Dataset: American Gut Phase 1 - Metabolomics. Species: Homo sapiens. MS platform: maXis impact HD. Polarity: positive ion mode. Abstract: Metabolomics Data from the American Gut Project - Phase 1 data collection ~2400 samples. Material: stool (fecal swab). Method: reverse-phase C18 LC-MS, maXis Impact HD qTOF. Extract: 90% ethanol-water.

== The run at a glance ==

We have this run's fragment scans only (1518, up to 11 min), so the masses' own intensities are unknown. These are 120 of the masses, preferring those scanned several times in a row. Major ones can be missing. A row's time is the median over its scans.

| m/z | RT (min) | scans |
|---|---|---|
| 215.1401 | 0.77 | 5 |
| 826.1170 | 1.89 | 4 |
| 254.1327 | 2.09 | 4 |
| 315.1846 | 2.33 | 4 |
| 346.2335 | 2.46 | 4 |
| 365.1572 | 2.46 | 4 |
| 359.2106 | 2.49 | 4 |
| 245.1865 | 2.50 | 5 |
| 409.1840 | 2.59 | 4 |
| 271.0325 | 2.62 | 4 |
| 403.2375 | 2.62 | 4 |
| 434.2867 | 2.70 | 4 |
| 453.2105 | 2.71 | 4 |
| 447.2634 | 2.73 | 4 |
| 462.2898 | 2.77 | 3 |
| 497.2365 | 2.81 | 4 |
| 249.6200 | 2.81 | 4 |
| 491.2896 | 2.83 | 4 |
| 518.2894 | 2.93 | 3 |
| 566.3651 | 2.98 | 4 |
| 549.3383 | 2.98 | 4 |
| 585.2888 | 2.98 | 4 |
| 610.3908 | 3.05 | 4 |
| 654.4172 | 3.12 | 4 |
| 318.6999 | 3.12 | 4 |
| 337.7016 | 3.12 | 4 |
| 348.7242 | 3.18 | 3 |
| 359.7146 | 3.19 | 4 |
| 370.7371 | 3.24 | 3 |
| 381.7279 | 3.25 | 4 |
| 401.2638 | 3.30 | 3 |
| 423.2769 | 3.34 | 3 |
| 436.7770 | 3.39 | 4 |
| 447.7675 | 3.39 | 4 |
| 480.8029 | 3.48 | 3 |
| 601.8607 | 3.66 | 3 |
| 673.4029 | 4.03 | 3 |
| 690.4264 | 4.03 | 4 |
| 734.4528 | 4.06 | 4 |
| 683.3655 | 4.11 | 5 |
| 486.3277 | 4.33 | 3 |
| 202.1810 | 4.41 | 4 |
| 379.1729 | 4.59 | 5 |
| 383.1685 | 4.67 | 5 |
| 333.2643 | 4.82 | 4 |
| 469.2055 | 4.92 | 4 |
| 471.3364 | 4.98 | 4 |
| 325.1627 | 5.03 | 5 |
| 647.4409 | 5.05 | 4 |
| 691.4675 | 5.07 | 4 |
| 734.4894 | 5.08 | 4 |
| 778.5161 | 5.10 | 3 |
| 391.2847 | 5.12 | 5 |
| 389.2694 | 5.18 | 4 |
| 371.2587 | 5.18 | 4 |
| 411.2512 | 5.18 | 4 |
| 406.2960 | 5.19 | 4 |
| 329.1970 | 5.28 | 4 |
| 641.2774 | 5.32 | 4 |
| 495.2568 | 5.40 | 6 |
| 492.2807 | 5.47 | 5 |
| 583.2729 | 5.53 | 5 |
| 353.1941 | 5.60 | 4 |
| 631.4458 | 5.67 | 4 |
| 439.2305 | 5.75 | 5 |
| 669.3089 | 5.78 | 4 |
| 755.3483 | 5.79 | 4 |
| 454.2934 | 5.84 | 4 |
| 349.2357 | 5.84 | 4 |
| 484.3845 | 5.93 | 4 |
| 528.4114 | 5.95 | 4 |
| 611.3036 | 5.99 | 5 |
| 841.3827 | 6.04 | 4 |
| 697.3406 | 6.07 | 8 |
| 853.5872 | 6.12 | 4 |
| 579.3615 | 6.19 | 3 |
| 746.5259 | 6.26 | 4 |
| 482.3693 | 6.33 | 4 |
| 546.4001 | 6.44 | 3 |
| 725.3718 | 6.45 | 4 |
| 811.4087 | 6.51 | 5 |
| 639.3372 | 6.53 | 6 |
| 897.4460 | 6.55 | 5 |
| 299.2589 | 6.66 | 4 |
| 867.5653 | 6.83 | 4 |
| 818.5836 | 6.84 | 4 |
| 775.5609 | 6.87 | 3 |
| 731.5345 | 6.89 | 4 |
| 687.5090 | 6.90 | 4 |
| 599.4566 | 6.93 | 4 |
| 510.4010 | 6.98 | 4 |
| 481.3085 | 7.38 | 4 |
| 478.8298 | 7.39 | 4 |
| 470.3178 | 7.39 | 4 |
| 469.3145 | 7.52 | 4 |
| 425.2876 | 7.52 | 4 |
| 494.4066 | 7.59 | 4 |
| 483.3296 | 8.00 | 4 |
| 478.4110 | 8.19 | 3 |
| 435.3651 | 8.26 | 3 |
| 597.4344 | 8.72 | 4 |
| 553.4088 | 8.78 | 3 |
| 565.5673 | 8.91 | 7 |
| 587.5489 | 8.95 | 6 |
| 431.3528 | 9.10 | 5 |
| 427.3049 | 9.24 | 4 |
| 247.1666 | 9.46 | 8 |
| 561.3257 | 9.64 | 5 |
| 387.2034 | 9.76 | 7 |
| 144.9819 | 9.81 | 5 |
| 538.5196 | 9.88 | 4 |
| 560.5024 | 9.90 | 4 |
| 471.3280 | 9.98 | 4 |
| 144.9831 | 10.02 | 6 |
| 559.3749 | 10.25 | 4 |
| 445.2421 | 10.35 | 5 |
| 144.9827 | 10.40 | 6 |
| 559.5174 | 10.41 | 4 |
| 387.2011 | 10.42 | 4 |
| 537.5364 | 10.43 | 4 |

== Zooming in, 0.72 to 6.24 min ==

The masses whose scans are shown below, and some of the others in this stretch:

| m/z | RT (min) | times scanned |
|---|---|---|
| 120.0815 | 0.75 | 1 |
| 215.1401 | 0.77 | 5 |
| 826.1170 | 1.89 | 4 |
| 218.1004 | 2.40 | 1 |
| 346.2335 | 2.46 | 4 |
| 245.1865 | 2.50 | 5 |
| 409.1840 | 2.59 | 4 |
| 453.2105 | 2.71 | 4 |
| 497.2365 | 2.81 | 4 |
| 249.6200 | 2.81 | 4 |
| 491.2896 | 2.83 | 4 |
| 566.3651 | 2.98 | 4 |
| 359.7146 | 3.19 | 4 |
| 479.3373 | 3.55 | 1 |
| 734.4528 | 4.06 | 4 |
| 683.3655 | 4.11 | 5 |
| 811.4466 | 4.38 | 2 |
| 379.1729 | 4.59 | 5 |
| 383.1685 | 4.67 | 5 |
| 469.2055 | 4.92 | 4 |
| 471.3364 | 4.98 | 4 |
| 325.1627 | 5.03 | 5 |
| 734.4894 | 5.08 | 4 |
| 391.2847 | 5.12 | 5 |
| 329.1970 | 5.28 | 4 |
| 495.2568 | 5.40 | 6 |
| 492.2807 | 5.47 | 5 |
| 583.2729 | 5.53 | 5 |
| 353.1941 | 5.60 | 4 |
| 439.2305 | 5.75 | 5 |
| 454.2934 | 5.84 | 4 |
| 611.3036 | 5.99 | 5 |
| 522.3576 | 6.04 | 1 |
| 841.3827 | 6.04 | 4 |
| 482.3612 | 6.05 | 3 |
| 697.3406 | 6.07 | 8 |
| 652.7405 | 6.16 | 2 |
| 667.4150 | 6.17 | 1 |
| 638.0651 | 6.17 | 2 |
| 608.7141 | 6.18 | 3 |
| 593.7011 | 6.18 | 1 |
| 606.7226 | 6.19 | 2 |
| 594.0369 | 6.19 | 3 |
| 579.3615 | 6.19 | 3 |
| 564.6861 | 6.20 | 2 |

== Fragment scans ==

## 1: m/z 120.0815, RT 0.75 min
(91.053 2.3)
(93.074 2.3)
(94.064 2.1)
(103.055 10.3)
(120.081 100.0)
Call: The ion is C8H10N+. This scan alone may not settle the call.
Annotated peaks: 91.053 C7H7+; 94.064 C6H8N+; 103.055 C8H7+; 120.081 C8H10N+ (precursor)

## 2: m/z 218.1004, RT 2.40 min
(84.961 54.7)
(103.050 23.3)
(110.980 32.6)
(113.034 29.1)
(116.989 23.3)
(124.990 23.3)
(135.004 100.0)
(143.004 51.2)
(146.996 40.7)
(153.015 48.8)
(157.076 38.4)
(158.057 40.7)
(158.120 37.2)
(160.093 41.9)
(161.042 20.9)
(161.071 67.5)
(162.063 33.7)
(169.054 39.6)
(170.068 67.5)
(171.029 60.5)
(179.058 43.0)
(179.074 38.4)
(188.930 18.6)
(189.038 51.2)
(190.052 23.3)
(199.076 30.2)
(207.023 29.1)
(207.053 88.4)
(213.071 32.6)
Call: No formula scored well. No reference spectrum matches.

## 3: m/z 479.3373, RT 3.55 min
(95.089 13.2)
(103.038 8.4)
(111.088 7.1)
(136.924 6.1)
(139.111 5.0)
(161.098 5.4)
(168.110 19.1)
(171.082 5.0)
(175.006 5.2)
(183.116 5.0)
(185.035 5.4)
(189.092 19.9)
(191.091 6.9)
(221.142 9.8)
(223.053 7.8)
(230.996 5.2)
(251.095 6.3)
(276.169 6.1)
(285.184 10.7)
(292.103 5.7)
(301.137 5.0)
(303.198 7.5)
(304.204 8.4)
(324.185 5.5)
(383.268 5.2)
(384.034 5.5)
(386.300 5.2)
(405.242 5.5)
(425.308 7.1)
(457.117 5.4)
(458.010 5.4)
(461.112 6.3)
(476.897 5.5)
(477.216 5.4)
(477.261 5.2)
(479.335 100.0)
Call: Tentative composition C28H47O6+.

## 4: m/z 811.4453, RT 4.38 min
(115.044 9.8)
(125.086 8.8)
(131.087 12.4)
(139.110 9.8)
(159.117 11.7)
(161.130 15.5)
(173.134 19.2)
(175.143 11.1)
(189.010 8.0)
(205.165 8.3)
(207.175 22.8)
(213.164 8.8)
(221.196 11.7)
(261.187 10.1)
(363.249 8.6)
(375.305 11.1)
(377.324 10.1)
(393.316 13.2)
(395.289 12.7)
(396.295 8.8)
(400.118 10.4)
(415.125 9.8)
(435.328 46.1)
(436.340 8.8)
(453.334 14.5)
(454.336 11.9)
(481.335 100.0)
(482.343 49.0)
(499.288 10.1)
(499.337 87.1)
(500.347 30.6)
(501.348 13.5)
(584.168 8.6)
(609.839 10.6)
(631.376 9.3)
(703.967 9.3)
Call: Ion C42H67O15+, likely [M+H]+ of C42H66O15; structure open.
Annotated peaks: 159.117 C12H15+; 207.175 C14H23O+; 213.164 C16H21+; 375.305 C28H39+; 377.324 C21H45O5+; 393.316 C28H41O+; 415.125 C18H23O11+; 435.328 C23H47O7+; 453.334 C30H45O3+; 481.335 C24H49O9+; 499.288 C26H43O9+; 500.347 C31H48O5+•

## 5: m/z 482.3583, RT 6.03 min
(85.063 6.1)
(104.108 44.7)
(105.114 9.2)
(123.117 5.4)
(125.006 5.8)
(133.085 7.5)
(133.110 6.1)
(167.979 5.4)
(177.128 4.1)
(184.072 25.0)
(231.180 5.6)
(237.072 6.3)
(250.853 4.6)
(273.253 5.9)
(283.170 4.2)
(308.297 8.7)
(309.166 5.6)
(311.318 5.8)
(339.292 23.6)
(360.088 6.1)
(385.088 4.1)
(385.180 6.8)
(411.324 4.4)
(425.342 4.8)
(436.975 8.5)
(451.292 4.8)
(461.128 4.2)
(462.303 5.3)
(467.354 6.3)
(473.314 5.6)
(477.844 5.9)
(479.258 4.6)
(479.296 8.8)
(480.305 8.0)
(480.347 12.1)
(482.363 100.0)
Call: The ion is C24H53NO6P+. This scan alone may not settle the call.

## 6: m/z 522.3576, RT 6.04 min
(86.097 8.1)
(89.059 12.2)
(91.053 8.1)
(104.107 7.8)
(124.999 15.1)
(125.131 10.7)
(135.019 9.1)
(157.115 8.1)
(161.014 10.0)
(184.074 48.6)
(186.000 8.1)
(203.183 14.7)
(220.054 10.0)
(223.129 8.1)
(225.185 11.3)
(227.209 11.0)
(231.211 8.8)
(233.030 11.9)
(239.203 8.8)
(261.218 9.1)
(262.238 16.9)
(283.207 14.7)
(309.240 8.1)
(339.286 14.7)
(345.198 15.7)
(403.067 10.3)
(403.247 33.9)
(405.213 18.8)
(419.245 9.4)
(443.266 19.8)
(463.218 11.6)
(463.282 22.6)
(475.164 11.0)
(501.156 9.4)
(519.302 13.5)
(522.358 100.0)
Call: The ion is C26H53NO7P+. This scan alone may not settle the call.

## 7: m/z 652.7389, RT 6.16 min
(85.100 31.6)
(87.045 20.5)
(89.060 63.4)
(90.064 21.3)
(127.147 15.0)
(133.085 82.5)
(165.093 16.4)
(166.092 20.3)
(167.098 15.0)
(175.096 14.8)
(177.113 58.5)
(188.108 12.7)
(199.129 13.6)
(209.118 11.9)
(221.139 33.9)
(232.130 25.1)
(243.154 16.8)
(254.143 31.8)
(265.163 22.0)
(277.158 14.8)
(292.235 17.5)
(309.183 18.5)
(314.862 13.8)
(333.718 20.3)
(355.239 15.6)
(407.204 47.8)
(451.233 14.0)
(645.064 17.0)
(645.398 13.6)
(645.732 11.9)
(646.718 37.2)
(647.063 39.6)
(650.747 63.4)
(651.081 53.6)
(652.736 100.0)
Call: Low-mass fragments fit 89.060 C4H9O2+, 87.045 C4H7O2+, 85.100 C6H13+. No formula scored well. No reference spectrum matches.

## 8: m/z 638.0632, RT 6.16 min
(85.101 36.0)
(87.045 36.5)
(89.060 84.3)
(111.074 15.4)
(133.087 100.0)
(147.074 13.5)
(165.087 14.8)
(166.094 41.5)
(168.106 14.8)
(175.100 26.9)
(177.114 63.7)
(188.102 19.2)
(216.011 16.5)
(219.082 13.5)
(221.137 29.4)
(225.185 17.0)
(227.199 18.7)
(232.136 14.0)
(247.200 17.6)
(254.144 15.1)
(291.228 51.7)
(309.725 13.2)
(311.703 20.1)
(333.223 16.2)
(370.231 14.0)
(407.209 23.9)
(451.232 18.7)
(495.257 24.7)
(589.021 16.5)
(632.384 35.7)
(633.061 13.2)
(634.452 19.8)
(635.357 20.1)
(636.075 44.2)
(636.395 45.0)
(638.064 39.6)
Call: Low-mass fragments fit 89.060 C4H9O2+, 85.101 C6H13+. No formula scored well. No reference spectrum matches.

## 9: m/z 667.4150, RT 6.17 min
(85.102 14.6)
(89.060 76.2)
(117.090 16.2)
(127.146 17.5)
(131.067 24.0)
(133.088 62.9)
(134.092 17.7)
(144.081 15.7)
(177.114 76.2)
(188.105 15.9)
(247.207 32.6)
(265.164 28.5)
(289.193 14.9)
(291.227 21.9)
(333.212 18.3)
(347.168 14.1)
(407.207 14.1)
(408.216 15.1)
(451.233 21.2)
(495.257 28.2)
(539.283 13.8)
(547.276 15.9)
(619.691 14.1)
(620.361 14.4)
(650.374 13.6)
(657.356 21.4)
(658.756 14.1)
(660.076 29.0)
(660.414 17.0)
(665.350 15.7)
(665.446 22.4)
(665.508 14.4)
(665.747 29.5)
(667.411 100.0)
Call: Low-mass fragments fit 144.081 C10H10N+, 89.060 C4H9O2+. No formula scored well. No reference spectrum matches.

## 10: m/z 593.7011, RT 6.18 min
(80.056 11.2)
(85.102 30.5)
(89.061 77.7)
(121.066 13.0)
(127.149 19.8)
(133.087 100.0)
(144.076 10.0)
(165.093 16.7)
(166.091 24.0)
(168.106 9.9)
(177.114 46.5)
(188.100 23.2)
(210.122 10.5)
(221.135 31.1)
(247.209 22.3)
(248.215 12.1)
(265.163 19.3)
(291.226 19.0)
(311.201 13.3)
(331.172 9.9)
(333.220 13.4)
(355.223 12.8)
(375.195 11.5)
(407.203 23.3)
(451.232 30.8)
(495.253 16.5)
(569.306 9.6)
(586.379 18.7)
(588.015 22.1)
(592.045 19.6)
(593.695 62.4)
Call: Low-mass fragments fit 144.076 C5H10N3O2+, 133.087 C6H13O3+, 127.149 C9H19+, 85.102 C6H13+. No formula scored well. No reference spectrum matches.

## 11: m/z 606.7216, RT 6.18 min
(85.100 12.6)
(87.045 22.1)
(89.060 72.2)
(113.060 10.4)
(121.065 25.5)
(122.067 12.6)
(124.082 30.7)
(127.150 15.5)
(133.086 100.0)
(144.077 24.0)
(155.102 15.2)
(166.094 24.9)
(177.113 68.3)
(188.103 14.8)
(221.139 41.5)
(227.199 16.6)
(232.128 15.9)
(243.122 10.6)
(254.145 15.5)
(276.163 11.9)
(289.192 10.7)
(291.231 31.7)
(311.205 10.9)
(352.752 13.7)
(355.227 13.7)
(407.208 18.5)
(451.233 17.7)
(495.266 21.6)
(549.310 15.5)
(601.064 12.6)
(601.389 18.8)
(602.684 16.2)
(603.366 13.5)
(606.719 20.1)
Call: Low-mass fragments fit 133.086 C6H13O3+, 121.065 C8H9O+, 113.060 C6H9O2+, 89.060 C4H9O2+. No formula scored well. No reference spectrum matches.

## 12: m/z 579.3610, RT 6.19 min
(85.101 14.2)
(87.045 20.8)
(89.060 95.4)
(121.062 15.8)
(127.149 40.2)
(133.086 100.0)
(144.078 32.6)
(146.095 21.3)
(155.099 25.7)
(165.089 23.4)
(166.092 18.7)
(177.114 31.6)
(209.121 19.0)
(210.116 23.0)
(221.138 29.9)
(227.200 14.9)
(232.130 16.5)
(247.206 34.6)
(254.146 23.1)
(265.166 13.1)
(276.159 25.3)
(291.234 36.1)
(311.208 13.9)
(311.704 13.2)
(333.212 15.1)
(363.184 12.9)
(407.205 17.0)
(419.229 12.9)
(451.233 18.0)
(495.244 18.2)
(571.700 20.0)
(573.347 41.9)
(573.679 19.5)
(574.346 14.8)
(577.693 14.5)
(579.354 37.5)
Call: Low-mass fragments fit 146.095 C10H12N+, 133.086 C6H13O3+, 127.149 C9H19+, 89.060 C4H9O2+, 85.101 C6H13+. No formula scored well. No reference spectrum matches.

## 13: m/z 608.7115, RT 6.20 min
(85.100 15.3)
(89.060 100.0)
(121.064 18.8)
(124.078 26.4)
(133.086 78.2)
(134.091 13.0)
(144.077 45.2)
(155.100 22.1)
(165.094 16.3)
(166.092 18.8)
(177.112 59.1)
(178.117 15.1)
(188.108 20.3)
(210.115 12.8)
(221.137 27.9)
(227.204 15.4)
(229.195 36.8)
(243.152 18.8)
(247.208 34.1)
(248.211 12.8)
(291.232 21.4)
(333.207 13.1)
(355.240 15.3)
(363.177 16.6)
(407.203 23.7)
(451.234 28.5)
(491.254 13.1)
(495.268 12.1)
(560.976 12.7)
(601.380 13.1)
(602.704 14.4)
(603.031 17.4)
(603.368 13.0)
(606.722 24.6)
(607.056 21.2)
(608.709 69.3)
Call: Low-mass fragments fit 133.086 C6H13O3+, 89.060 C4H9O2+, 85.100 C6H13+. No formula scored well. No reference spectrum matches.

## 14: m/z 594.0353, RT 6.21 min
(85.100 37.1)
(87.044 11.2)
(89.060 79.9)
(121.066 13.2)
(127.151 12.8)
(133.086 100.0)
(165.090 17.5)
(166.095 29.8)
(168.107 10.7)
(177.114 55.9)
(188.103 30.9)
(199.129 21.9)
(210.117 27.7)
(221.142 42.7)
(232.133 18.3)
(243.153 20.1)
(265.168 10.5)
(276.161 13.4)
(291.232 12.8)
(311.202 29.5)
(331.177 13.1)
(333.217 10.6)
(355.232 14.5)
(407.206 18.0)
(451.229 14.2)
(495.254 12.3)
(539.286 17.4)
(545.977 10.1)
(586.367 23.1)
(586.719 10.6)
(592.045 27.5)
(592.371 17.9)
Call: Low-mass fragments fit 133.086 C6H13O3+, 89.060 C4H9O2+, 87.044 C4H7O2+, 85.100 C6H13+. No formula scored well. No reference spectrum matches.

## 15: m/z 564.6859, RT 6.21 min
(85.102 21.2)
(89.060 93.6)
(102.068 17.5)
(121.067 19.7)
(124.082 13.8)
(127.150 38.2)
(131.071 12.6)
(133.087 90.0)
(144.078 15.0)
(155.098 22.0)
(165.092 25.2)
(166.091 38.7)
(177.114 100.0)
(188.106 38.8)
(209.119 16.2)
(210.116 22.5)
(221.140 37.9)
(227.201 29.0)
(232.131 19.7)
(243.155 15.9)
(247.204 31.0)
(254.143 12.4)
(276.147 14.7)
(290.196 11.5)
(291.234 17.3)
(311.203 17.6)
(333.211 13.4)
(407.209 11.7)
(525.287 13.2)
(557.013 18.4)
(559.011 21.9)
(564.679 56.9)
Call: Low-mass fragments fit 165.092 C10H13O2+, 131.071 C6H11O3+, 89.060 C4H9O2+, 85.102 C6H13+. No formula scored well. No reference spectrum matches.

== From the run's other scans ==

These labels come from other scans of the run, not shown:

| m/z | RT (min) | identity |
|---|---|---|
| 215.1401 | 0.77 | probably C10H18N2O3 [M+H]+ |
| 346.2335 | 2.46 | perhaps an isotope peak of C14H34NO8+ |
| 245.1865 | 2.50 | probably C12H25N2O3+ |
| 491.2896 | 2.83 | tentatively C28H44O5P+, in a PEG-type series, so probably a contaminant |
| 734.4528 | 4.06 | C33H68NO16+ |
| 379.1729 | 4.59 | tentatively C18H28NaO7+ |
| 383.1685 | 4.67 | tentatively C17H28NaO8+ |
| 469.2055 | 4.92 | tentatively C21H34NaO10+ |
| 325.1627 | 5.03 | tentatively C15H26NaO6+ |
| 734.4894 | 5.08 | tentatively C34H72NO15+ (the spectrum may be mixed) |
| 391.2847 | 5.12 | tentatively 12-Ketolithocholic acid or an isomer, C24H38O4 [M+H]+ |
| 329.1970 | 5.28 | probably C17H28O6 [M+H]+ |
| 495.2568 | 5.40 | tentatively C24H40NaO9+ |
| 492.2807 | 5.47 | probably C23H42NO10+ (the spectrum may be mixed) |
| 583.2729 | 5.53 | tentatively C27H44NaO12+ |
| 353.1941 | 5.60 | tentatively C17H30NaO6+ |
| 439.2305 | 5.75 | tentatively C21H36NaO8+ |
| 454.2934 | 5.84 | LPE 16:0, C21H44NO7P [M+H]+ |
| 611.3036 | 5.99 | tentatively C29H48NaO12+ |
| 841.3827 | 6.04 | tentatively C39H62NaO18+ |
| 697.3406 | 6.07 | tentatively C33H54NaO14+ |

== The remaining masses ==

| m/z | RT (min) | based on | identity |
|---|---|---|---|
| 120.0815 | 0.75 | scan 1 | probably C8H10N+ |
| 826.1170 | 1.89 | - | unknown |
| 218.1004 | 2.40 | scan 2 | unknown |
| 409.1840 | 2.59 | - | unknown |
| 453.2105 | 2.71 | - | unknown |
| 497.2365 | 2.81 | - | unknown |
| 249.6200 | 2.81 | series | likely an ethoxylated polymer, one of a series with steps of C2H4O |
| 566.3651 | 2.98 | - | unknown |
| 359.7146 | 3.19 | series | likely an ethoxylated polymer, one of a series with steps of C2H4O |
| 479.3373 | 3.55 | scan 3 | tentatively C28H47O6+ |
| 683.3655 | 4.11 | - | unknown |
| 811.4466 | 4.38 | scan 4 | probably C42H66O15 [M+H]+ |
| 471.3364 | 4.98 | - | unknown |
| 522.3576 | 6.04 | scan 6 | probably C26H53NO7P+ |
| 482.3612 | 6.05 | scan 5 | probably C24H53NO6P+ |
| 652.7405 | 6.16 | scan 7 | unknown |
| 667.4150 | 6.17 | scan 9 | unknown |
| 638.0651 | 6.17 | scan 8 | unknown |
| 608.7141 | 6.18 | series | likely an ethoxylated polymer, one of a series with steps of C2H4O |
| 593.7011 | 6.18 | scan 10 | unknown |
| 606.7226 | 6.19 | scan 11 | unknown |
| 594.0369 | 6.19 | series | likely an ethoxylated polymer, one of a series with steps of C2H4O |
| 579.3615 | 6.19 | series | likely an ethoxylated polymer, one of a series with steps of C2H4O |
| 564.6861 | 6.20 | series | likely an ethoxylated polymer, one of a series with steps of C2H4O |